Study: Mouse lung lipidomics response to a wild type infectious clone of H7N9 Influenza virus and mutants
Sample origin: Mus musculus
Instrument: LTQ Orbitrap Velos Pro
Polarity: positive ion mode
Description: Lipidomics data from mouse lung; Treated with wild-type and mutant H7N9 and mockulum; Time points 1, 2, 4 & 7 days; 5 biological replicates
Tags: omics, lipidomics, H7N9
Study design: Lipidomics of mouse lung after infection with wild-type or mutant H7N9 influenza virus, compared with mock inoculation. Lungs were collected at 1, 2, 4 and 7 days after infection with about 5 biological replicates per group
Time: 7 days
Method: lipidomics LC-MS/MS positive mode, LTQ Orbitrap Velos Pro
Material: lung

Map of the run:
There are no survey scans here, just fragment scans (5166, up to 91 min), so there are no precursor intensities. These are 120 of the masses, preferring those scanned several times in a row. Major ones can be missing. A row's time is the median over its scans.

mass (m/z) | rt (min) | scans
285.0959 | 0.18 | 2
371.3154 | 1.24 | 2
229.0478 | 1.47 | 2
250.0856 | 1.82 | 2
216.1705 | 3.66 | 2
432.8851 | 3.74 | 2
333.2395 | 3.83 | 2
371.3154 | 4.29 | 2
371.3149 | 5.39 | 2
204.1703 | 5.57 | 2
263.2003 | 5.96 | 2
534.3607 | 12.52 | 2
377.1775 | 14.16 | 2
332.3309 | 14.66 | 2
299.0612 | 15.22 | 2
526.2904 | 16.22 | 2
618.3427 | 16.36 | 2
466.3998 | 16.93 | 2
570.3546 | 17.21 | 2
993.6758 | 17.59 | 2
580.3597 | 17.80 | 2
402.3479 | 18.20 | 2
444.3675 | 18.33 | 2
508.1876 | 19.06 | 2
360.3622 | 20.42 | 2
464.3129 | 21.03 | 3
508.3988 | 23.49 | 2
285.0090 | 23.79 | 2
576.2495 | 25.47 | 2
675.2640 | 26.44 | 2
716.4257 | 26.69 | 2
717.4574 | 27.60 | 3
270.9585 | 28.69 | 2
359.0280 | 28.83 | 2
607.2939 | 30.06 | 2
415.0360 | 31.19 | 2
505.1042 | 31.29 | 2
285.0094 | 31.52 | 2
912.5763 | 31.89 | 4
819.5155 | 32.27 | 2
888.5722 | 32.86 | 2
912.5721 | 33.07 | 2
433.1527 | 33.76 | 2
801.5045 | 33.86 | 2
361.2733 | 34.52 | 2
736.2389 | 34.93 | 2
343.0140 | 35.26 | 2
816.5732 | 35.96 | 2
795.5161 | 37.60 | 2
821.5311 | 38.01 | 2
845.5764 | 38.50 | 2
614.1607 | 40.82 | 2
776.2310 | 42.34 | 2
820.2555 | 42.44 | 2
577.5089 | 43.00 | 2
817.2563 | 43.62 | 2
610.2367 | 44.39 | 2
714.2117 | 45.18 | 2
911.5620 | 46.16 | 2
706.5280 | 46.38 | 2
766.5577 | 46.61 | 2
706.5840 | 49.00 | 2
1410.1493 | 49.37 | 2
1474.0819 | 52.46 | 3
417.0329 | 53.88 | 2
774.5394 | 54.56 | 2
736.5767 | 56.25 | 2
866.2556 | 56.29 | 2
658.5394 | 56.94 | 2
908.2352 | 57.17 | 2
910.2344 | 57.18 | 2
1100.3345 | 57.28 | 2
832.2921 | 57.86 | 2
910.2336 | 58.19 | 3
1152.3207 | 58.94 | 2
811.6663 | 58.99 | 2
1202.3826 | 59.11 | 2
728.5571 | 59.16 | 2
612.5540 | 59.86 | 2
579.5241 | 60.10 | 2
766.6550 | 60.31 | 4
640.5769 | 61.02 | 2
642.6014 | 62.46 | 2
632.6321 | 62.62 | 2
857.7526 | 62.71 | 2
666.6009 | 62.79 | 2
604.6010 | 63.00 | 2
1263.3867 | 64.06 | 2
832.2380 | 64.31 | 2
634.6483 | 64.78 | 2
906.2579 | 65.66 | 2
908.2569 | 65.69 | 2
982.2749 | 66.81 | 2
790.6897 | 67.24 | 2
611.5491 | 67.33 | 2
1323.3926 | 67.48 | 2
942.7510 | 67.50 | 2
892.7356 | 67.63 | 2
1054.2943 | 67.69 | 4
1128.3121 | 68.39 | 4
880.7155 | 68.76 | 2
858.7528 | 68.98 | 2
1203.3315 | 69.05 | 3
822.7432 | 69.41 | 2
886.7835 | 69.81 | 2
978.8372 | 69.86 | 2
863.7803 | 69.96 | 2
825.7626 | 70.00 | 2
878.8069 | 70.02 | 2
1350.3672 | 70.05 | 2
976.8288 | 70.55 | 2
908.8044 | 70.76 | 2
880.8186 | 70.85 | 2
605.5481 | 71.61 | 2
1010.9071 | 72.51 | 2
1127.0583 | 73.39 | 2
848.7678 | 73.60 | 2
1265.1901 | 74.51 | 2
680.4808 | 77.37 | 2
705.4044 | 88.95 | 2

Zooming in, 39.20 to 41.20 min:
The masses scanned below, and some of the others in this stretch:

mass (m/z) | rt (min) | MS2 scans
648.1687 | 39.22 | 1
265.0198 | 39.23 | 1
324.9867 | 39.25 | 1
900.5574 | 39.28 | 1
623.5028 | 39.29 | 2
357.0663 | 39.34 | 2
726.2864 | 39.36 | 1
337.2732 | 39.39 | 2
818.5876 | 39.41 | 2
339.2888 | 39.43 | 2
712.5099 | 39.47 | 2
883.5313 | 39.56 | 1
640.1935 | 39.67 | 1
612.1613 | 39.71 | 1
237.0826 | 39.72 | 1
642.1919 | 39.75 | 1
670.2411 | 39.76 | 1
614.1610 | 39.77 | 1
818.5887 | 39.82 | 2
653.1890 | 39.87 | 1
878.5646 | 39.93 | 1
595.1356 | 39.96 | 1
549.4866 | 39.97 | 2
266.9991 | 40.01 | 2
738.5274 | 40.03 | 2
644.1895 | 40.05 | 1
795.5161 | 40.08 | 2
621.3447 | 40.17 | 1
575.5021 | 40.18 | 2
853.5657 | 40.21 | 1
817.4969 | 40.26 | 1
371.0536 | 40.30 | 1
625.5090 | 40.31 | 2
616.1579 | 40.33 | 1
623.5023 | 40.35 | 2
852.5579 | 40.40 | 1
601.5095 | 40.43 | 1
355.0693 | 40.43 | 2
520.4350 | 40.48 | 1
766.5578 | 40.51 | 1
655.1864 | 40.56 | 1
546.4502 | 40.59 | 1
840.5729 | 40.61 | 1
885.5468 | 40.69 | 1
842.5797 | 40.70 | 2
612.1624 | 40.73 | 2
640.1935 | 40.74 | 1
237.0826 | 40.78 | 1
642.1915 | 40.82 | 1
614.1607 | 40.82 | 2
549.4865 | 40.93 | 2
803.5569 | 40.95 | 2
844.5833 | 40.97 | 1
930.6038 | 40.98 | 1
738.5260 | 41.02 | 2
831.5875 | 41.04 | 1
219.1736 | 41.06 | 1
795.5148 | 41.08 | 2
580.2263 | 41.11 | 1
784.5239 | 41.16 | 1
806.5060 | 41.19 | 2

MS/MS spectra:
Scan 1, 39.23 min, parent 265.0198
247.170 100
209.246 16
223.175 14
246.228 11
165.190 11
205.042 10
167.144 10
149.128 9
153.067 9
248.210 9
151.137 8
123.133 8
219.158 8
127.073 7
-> No formula scored well. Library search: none.

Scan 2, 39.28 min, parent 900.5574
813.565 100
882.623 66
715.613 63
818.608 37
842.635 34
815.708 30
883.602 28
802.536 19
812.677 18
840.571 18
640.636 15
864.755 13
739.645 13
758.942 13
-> Ion formula probably C47H83NO13P+.

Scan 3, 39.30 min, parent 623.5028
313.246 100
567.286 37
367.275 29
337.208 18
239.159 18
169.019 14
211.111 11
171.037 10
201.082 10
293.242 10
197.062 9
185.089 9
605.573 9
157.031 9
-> Composition C41H67O4+; not identified further. A better scan would help confirm this. Some main peaks are unassigned, so the spectrum may be mixed.

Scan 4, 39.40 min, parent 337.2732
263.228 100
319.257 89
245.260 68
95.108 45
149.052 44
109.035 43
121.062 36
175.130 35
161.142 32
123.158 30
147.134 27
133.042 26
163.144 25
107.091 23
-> No formula scored well. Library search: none.

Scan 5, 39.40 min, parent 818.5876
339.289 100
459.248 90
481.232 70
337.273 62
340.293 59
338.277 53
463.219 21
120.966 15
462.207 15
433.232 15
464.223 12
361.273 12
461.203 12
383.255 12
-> Likely formula C44H81O10P ([M+NH4]+, ion C44H85NO10P+).

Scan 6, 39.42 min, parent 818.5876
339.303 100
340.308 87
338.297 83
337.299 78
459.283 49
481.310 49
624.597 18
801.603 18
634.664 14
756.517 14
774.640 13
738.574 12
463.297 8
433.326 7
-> Composition C44H85NO10P+; not identified further. A better scan would help confirm this.

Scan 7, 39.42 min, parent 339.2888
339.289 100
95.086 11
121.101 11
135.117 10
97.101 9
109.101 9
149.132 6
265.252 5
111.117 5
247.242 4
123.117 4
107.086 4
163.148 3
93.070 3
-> Composition C21H39O3+; not identified further. Confidence 1.00.
Assigned peaks: 93.070 C7H9+ | 95.086 C7H11+ | 97.101 C7H13+ | 107.086 C8H11+ | 109.101 C8H13+ | 111.117 C8H15+ | 121.101 C9H13+ | 123.117 C9H15+ | 135.117 C10H15+ | 149.132 C11H17+ (C10H22O3 lost) | 163.148 C12H19+ (C9H20O3 lost) | 247.242 C18H31+ (C3H8O3 lost) | 265.252 C18H33O+ (C3H6O2 lost) | 339.289 C21H39O3+ (precursor)

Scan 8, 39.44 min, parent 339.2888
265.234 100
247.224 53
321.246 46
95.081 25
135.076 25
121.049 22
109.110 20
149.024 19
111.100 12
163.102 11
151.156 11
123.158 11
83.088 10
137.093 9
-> Composition C21H39O3+; not identified further. A better scan would help confirm this. Some main peaks are unassigned, so the spectrum may be mixed.

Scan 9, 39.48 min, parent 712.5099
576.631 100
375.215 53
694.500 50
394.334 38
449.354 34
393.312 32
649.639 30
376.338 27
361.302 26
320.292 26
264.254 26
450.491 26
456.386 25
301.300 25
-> Neutral losses: H2O to 694.500. No formula scored well. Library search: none.

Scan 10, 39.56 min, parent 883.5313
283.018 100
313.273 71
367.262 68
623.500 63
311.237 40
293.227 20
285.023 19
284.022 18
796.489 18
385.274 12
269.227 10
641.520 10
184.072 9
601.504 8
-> Composition C47H80O13P+; not identified further. Confidence 0.91. Class: Glycerophospholipids.
Assigned peaks: 269.227 C20H29+ | 293.227 C22H29+ | 311.237 C22H31O+ | 313.273 C19H37O3+ | 385.274 C25H37O3+ | 601.504 C35H69O7+ | 796.489 C43H73O11P+•

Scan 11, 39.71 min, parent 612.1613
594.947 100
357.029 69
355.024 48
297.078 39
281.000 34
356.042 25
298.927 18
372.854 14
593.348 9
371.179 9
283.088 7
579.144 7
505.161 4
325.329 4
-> Reads as siloxane background ion. A better scan would help confirm this. Confidence 0.93.

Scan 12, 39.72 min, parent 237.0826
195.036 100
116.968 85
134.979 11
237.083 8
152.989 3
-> Reads as inorganic or metal-containing ion. Confidence 0.93.

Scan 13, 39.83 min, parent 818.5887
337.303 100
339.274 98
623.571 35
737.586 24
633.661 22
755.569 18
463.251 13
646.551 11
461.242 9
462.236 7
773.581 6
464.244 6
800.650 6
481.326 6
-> Ion formula probably C44H85NO10P+.

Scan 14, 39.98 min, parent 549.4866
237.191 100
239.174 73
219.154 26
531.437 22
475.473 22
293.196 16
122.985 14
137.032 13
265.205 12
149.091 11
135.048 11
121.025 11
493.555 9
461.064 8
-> Composition C35H65O4+; not identified further. A better scan would help confirm this.

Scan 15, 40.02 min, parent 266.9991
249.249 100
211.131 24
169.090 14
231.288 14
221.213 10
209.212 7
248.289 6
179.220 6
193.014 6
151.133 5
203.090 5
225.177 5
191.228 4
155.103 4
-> Reads as inorganic or metal-containing ion. A better scan would help confirm this. Confidence 0.78.

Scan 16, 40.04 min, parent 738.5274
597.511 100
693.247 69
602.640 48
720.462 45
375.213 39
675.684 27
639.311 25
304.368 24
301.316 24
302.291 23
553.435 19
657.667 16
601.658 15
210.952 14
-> Ion formula probably C38H77NO10P+.

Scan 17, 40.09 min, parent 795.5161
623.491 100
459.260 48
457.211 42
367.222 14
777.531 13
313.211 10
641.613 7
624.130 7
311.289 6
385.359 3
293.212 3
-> Composition C44H76O10P+; not identified further. A better scan would help confirm this.

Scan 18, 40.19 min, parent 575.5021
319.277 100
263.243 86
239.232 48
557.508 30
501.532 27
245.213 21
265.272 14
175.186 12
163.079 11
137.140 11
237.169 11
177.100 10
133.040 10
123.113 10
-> Ion formula probably C37H67O4+.

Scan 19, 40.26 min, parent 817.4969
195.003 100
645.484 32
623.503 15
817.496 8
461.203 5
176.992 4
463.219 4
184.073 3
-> Ion formula probably C44H75NaO10P+.
Assigned peaks: 176.992 C3H7NaO5P+ | 195.003 C3H9NaO6P+ | 817.496 C44H75NaO10P+ (precursor)

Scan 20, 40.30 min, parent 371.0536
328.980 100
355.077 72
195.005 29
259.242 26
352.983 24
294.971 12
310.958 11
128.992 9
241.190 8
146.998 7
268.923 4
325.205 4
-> Reads as metal adduct ion. A better scan would help confirm this. Confidence 0.76.

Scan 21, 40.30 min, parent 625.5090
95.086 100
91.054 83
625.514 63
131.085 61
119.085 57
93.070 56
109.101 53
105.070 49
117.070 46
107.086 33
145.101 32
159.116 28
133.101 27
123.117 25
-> Ion formula probably C41H67O4+.

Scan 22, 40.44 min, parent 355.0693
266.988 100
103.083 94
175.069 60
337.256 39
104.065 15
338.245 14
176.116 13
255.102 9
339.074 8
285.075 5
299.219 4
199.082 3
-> Reads as siloxane background ion. A better scan would help confirm this. Confidence 0.93.

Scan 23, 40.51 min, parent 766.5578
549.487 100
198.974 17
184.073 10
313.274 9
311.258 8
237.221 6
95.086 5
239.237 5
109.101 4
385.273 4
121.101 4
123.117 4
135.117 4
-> Ion formula probably C40H81NO10P+. Confidence 0.54.
Assigned peaks: 95.086 C7H11+ | 109.101 C8H13+ | 184.073 C5H15NO4P+ | 237.221 C16H29O+ | 239.237 C16H31O+ | 311.258 C19H35O3+ | 313.274 C19H37O3+ | 549.487 C35H65O4+

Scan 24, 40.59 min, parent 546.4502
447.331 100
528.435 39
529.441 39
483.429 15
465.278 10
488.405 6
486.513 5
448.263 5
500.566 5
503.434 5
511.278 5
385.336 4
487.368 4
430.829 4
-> Ion formula probably C34H60NO4+.

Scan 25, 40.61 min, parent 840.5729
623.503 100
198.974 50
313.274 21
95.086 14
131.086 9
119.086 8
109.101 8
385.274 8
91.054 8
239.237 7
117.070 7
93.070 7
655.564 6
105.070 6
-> Ion formula probably C46H83NO10P+. Confidence 0.66.
Assigned peaks: 91.054 C7H7+ | 93.070 C7H9+ | 95.086 C7H11+ | 105.070 C8H9+ | 109.101 C8H13+ | 117.070 C9H9+ | 119.086 C9H11+ | 131.086 C10H11+ | 239.237 C16H31O+ | 313.274 C19H37O3+ | 385.274 C25H37O3+ | 655.564 C43H75O4+ (C3H8NO6P lost)

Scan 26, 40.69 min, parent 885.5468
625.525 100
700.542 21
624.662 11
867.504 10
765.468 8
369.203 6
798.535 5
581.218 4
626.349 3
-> Ion formula probably C47H82O13P+.

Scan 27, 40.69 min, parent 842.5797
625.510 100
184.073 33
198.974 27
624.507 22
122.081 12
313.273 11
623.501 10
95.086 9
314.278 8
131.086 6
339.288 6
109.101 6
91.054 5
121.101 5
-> Fragments with one fitting formula: 131.086 C10H11+, 122.081 C4H12NO3+, 109.101 C8H13+, 95.086 C7H11+, 91.054 C7H7+. No formula scored well. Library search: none.

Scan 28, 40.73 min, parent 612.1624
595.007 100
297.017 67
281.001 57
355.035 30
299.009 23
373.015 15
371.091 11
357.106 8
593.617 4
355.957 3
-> Reads as siloxane background ion. A better scan would help confirm this. Confidence 0.93.

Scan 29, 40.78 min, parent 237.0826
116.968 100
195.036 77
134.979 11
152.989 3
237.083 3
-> Reads as inorganic or metal-containing ion. Confidence 0.93.

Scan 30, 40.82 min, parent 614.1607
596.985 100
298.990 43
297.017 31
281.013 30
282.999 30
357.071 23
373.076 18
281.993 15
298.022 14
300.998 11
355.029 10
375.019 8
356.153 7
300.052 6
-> Reads as siloxane background ion. A better scan would help confirm this. Confidence 0.93.

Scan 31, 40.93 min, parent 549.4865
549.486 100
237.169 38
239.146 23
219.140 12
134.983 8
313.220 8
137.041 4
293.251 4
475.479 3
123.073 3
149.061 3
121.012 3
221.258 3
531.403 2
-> Composition C35H65O4+; not identified further. A better scan would help confirm this.

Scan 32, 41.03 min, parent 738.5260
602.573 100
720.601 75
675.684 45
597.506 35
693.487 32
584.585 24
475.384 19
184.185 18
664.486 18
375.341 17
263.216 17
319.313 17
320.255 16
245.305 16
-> Ion formula probably C38H77NO10P+.

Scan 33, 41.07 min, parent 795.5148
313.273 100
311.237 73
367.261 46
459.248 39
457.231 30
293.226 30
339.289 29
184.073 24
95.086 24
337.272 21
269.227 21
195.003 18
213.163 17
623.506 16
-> Likely formula C44H77O11P ([M+H-H2O]+, ion C44H76O10P+). Confidence 0.94.
Assigned peaks: 95.086 C7H11+ | 213.163 C16H21+ | 269.227 C20H29+ | 293.226 C22H29+ | 311.237 C22H31O+ | 313.273 C19H37O3+ | 337.272 C21H37O3+ | 339.289 C21H39O3+

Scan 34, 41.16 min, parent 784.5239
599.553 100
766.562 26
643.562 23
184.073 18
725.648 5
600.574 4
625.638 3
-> Ion formula probably C48H70N3O6+. Another ion of the same compound would help confirm this. Some main peaks are unassigned, so the spectrum may be mixed.

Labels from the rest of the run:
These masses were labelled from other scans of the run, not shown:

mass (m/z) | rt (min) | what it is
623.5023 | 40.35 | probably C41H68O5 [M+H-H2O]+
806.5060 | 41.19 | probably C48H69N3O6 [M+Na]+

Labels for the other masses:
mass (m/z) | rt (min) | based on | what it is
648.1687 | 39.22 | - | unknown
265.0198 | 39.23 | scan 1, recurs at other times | unknown (perhaps background, or a peak's tail)
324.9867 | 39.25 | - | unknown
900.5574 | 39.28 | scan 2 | tentatively C47H83NO13P+
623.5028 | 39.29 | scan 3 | probably C41H67O4+ (the spectrum may be mixed)
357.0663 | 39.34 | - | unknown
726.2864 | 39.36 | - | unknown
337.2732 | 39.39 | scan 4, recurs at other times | unknown (perhaps background, or a peak's tail)
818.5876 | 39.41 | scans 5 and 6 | probably C44H81O10P [M+NH4]+
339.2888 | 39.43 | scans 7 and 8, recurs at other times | C21H39O3+ (perhaps background, or a peak's tail)
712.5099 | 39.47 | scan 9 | unknown
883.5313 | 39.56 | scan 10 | C47H80O13P+
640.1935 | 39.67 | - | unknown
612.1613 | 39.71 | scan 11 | probably a siloxane background ion
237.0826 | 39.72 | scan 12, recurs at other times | probably an inorganic or metal-containing ion (perhaps background, or a peak's tail)
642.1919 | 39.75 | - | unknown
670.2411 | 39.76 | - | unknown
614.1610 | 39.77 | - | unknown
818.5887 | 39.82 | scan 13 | tentatively C44H85NO10P+
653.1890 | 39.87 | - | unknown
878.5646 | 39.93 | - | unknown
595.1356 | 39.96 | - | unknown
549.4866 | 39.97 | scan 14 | probably C35H65O4+
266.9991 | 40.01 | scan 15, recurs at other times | probably an inorganic or metal-containing ion (perhaps background, or a peak's tail)
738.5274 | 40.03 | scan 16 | tentatively C38H77NO10P+
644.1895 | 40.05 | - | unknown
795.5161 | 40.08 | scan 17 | probably C44H76O10P+
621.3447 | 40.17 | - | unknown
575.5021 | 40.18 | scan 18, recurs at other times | tentatively C37H67O4+ (perhaps background, or a peak's tail)
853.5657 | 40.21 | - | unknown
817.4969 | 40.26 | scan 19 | tentatively C44H75NaO10P+
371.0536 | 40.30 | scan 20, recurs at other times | probably a metal adduct ion (perhaps background, or a peak's tail)
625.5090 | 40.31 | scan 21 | perhaps an isotope peak of C41H67O4+
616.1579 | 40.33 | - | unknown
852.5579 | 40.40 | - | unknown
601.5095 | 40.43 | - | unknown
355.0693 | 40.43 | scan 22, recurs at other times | probably a siloxane background ion (perhaps background, or a peak's tail)
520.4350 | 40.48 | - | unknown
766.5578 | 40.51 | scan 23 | tentatively C40H81NO10P+
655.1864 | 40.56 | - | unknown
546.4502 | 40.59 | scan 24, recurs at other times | tentatively C34H60NO4+ (perhaps background, or a peak's tail)
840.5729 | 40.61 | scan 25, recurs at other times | tentatively C46H83NO10P+ (perhaps background, or a peak's tail)
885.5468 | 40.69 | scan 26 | tentatively C47H82O13P+
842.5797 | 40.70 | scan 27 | unknown
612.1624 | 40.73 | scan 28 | probably a siloxane background ion
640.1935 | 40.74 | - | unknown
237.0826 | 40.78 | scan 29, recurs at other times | probably an inorganic or metal-containing ion (perhaps background, or a peak's tail)
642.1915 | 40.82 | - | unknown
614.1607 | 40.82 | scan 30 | probably a siloxane background ion
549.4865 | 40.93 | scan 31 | probably C35H65O4+
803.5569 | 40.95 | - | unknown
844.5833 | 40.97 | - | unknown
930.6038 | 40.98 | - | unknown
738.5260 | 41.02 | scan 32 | tentatively C38H77NO10P+
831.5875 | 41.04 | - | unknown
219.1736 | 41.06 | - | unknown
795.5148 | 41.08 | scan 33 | probably C44H77O11P [M+H-H2O]+
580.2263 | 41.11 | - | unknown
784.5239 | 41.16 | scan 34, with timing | probably [M+H]+ of the molecule that gives 806.5060 (C48H69N3O6)

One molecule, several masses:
- At 41.19 min, 2 masses probably come from one molecule, C48H69N3O6: 806.5060 [M+Na]+ and 784.5239 [M+H]+.